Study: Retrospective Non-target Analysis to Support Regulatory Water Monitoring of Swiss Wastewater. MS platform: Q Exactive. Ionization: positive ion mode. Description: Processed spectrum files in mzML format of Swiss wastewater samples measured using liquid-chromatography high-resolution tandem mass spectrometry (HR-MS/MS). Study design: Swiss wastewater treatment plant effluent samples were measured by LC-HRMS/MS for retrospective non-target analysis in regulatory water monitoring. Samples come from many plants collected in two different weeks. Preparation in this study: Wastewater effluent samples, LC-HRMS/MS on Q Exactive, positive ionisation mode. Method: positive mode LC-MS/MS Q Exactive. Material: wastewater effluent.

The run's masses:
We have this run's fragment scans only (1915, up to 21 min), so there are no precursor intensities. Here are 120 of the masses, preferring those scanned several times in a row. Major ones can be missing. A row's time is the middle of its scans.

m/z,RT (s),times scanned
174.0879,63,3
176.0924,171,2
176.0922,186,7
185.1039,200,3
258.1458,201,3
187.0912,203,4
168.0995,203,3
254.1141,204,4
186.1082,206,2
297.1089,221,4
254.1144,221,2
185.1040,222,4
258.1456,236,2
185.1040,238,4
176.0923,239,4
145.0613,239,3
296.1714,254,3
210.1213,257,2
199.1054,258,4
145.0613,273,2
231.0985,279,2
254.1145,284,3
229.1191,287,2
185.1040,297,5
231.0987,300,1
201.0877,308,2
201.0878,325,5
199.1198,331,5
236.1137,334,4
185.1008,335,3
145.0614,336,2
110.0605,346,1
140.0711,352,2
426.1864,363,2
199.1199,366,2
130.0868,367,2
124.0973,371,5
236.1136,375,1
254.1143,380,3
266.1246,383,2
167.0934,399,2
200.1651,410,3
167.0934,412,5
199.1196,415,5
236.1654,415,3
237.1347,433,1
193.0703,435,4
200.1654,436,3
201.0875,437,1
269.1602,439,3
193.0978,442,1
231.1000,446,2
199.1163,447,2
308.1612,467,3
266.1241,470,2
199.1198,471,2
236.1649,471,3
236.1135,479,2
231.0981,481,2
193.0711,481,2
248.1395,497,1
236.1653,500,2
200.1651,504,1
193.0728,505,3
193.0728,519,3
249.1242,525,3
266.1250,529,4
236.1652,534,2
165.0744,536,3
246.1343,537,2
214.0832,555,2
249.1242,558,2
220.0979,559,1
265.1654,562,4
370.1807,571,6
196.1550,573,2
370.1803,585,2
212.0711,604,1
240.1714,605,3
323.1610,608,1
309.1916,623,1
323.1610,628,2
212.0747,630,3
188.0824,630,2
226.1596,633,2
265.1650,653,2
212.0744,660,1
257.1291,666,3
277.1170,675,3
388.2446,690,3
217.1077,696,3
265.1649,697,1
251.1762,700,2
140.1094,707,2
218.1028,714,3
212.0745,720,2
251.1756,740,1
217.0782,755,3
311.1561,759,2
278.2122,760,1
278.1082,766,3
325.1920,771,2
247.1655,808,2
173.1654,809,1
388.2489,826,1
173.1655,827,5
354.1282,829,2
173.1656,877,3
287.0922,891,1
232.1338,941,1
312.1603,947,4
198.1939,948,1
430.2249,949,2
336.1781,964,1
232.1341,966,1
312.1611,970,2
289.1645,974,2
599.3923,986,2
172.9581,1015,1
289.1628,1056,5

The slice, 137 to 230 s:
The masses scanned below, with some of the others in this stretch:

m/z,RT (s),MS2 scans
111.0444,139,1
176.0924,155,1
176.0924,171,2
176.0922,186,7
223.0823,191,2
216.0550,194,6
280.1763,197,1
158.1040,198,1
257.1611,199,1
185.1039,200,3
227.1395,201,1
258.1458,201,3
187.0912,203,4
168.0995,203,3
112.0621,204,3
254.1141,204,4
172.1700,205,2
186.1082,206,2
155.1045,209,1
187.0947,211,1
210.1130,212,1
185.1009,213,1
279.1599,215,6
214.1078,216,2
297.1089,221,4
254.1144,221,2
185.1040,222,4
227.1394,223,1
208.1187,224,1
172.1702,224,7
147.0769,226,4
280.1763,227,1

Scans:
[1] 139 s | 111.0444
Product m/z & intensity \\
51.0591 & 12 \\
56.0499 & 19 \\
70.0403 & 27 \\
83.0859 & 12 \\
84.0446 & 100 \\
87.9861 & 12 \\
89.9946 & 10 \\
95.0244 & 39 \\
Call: Fragments with one fitting formula: 95.0244 C4H3N2O+, 70.0403 C2H4N3+.

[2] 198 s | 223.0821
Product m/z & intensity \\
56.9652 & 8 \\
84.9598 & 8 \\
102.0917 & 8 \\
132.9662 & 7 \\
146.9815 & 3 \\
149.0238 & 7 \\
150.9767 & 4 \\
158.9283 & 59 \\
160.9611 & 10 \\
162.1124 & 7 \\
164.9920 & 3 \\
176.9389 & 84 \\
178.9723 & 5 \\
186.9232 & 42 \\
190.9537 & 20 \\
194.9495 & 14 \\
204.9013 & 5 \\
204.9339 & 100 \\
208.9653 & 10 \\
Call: Reads as inorganic or metal-containing ion. Estimated probability 0.80.

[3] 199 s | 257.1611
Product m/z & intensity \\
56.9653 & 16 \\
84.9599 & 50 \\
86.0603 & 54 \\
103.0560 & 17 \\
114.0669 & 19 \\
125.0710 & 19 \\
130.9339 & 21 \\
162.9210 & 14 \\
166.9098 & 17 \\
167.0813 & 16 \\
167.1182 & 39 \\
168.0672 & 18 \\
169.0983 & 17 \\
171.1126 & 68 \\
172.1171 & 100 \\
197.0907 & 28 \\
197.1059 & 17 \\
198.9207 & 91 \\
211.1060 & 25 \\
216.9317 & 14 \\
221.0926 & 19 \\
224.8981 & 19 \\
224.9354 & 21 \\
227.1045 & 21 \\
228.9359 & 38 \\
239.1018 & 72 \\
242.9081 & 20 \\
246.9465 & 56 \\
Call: Fragments with one fitting formula: 167.1182 C9H15N2O+, 125.0710 C6H9N2O+, 114.0669 C4H8N3O+, 86.0603 C4H8NO+.

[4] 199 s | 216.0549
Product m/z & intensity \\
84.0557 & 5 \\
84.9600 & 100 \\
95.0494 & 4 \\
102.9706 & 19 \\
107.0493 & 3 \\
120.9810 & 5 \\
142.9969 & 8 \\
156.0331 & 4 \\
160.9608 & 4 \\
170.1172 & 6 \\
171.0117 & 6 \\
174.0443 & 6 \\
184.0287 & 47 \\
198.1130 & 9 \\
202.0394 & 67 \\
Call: Reads as calcium adduct ion (CaC7H14NO4+). Estimated probability 0.68.

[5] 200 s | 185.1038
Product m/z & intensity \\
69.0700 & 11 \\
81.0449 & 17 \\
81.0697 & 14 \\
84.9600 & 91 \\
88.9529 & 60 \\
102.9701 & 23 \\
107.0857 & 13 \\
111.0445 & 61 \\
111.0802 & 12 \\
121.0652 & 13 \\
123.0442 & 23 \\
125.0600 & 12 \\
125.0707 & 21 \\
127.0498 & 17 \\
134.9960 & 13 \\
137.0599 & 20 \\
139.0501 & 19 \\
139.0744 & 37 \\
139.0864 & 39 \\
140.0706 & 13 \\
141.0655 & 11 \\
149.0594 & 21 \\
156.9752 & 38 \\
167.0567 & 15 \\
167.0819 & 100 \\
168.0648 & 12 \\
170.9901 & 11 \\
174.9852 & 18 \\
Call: Tentative composition C7H13N4O2+. The call may need more than this one scan.

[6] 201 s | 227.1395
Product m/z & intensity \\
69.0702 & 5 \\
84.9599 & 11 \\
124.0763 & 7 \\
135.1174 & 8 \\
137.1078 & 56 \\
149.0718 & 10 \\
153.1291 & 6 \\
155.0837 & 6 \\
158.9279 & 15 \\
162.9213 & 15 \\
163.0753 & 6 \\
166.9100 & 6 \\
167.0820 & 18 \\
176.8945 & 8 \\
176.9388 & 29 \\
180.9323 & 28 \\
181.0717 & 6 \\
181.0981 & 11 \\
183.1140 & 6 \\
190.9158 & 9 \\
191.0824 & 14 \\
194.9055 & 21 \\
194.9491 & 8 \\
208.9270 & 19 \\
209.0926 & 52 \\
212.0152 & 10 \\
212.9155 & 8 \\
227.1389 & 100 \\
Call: Tentative composition C11H19N2O3+. Another ion of the same compound would help confirm this.

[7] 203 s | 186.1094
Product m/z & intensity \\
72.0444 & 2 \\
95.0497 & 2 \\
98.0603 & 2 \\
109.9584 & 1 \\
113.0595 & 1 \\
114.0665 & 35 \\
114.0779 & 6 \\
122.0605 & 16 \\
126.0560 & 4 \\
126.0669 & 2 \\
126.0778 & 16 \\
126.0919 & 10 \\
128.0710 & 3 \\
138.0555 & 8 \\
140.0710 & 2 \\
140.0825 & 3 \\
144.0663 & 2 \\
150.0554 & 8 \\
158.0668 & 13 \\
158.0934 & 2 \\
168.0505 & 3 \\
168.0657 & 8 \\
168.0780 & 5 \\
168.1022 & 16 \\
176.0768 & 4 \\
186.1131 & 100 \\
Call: No confident match or formula.

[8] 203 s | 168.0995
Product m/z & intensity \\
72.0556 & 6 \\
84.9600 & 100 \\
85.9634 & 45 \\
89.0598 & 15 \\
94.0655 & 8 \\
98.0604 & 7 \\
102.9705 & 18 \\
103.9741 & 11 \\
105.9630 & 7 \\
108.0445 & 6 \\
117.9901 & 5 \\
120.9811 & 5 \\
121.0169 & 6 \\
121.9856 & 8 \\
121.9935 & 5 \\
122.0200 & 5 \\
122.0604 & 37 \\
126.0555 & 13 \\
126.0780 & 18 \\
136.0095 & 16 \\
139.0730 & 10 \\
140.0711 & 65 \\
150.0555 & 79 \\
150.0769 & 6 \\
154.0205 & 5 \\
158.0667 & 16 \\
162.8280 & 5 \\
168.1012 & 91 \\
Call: The ion is C5H10N7+. A better scan would help confirm this.

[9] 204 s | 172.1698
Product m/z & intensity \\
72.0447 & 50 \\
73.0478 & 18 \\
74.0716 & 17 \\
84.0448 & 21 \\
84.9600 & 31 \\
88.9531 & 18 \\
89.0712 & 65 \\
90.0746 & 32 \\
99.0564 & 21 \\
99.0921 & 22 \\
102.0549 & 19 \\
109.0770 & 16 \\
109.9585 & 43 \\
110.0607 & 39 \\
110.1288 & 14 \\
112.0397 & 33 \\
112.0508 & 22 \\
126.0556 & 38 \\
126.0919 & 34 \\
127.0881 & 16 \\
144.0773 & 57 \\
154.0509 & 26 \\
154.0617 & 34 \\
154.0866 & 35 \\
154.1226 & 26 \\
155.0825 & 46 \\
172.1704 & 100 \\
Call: Tentative composition C10H22NO+. A better scan would help confirm this.

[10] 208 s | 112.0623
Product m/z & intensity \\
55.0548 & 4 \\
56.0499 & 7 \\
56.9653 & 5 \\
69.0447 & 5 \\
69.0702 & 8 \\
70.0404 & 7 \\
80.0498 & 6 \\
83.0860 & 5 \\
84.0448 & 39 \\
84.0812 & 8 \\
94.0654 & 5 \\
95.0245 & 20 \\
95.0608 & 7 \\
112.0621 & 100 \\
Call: The ion is C3H6N5+.

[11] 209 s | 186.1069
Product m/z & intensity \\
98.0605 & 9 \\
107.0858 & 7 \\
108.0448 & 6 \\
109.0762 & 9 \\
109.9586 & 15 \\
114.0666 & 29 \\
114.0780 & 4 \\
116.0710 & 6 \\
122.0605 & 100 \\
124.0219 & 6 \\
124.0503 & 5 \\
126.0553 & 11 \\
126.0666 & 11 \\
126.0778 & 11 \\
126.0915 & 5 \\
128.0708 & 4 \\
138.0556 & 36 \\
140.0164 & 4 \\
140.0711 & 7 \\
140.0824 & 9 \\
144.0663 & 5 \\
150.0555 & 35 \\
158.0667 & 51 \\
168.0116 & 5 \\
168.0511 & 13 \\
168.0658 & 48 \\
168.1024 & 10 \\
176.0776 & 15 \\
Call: Fragments with one fitting formula: 109.0762 C6H9N2+, 107.0858 C8H11+.

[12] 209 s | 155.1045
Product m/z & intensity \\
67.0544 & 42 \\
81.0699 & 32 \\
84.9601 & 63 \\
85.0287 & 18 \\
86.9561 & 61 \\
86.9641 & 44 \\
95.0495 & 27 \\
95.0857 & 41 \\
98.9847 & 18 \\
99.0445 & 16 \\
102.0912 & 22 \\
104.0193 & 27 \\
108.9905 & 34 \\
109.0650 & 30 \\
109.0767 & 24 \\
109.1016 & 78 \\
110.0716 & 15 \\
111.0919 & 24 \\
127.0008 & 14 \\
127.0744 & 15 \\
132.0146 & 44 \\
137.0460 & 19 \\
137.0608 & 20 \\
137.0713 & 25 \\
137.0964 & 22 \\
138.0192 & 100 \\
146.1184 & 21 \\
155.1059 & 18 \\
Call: Fragments with one fitting formula: 111.0919 C6H11N2+, 110.0716 C5H8N3+, 109.0767 C6H9N2+, 109.0650 C7H9O+, 95.0495 C6H7O+, 81.0699 C6H9+.

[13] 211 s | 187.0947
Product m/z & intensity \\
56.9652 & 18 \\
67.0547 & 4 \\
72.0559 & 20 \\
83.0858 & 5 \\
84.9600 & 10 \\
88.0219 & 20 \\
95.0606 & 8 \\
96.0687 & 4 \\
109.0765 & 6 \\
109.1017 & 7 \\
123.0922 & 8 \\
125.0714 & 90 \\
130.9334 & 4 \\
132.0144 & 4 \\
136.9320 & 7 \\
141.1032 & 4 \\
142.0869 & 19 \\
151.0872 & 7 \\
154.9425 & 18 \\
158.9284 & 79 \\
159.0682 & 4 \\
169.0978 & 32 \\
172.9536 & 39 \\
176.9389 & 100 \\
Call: Fragments with one fitting formula: 142.0869 C7H12NO2+, 125.0714 C6H9N2O+, 123.0922 C7H11N2+, 109.0765 C6H9N2+, 95.0606 C5H7N2+, 72.0559 C2H6N3+.

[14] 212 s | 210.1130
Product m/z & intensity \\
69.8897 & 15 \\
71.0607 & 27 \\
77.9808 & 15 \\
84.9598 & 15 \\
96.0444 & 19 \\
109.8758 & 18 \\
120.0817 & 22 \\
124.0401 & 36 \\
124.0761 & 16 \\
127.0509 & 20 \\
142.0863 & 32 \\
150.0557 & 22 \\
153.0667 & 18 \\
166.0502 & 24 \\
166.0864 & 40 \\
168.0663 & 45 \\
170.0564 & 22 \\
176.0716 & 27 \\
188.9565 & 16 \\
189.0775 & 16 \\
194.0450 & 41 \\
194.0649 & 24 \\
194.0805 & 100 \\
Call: Tentative composition C11H16NO3+.

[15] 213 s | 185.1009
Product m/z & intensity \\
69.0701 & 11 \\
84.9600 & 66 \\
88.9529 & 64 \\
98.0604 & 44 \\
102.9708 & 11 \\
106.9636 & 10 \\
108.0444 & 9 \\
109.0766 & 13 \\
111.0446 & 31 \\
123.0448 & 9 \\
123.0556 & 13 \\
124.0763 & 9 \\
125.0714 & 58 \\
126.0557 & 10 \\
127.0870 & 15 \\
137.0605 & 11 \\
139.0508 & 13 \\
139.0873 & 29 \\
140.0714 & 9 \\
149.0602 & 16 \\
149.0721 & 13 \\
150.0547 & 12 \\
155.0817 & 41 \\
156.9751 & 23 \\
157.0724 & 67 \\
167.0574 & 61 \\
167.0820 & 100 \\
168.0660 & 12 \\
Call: Fragments with one fitting formula: 69.0701 C5H9+.

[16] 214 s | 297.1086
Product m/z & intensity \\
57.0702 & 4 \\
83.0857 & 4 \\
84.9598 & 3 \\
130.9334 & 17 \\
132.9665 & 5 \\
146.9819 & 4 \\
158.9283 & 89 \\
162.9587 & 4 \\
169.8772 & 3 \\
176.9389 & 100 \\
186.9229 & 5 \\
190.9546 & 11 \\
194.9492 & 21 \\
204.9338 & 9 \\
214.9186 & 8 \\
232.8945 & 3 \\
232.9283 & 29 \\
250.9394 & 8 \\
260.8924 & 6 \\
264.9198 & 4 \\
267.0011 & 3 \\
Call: Reads as inorganic or metal-containing ion. Estimated probability 0.80.

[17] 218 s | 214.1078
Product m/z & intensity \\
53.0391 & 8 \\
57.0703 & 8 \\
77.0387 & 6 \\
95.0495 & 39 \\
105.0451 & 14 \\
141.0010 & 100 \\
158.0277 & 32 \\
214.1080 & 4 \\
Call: Tentative composition C10H16NO4+. The call may need more than this one scan. Much of the strong signal is not assigned to this ion.

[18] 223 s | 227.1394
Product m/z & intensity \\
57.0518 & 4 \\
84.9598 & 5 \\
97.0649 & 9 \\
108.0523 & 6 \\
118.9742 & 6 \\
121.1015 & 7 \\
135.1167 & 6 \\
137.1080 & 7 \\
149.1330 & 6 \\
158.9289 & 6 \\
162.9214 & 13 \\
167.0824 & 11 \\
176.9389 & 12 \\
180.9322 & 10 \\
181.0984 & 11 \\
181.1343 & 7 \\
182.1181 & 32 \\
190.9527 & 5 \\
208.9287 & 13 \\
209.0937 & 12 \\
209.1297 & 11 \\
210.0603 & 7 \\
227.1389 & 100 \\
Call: Tentative composition C11H19N2O3+.

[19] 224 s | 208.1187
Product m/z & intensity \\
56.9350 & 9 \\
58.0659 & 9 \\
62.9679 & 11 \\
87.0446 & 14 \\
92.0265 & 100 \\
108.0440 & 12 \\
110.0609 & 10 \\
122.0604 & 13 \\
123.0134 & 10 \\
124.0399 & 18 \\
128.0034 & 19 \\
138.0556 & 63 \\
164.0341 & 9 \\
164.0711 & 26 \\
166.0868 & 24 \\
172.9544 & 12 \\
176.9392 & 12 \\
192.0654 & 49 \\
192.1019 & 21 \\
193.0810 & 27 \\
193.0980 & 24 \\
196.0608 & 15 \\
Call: Fragments with one fitting formula: 87.0446 C4H7O2+.

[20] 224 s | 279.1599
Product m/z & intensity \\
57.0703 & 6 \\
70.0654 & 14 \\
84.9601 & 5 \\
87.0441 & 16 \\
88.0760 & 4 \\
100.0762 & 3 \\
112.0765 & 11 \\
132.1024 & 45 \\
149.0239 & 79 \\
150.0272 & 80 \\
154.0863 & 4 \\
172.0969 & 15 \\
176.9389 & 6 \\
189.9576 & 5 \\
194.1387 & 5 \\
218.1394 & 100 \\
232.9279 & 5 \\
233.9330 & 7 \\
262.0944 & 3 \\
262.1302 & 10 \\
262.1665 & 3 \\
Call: Fragments with one fitting formula: 132.1024 C6H14NO2+, 112.0765 C6H10NO+, 87.0441 C4H7O2+, 70.0654 C4H8N+, 57.0703 C4H9+.

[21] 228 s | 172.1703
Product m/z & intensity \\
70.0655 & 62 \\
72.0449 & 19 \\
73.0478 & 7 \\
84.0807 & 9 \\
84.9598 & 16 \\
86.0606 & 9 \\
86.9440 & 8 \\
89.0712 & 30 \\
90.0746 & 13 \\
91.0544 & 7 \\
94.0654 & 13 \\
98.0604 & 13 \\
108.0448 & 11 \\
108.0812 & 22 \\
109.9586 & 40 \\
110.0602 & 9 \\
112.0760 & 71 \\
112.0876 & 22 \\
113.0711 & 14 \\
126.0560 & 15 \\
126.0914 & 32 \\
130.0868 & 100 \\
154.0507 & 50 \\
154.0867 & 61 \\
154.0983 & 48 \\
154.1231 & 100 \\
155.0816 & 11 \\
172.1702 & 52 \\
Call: C10H22NO+; most likely C10H21NO as [M+H]+. No structure assigned.

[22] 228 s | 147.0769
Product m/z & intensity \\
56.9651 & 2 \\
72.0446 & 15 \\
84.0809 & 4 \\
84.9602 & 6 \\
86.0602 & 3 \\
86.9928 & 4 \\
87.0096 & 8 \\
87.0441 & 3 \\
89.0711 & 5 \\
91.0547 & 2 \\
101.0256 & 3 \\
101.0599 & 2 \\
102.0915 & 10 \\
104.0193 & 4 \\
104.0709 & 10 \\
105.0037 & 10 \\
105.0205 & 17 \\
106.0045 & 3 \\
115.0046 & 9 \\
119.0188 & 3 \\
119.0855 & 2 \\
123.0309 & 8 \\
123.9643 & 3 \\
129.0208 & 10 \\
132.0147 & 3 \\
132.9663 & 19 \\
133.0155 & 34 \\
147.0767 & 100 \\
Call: The ion is C5H11N2O3+. A better scan would help confirm this.

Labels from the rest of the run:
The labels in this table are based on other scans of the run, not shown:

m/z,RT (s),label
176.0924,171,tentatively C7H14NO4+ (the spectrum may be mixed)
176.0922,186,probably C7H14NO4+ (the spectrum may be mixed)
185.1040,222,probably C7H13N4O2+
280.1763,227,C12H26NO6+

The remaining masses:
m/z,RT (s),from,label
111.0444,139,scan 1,unassigned
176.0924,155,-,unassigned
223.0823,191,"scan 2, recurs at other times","probably an inorganic or metal-containing ion (perhaps background, or a peak's tail)"
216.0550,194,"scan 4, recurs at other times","probably a calcium adduct ion (perhaps background, or a peak's tail)"
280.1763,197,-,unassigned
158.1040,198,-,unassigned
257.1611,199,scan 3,unassigned
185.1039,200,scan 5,tentatively C7H13N4O2+
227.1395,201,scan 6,tentatively C11H19N2O3+
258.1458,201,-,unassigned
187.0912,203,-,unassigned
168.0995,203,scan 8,probably C5H10N7+
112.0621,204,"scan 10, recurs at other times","probably C3H6N5+ (perhaps background, or a peak's tail)"
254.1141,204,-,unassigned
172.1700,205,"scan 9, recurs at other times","tentatively C10H22NO+ (perhaps background, or a peak's tail)"
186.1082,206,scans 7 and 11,unassigned
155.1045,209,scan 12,unassigned
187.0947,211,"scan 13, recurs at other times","unassigned (perhaps background, or a peak's tail)"
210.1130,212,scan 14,tentatively C11H16NO3+
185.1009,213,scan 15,unassigned
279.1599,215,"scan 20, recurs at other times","unassigned (perhaps background, or a peak's tail)"
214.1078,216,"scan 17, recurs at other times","tentatively C10H16NO4+ (the spectrum may be mixed) (perhaps background, or a peak's tail)"
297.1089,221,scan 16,probably an inorganic or metal-containing ion
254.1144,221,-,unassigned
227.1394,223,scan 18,tentatively C11H19N2O3+
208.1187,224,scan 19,unassigned
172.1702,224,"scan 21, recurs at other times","probably C10H21NO [M+H]+ (perhaps background, or a peak's tail)"
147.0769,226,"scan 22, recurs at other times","probably C5H11N2O3+ (perhaps background, or a peak's tail)"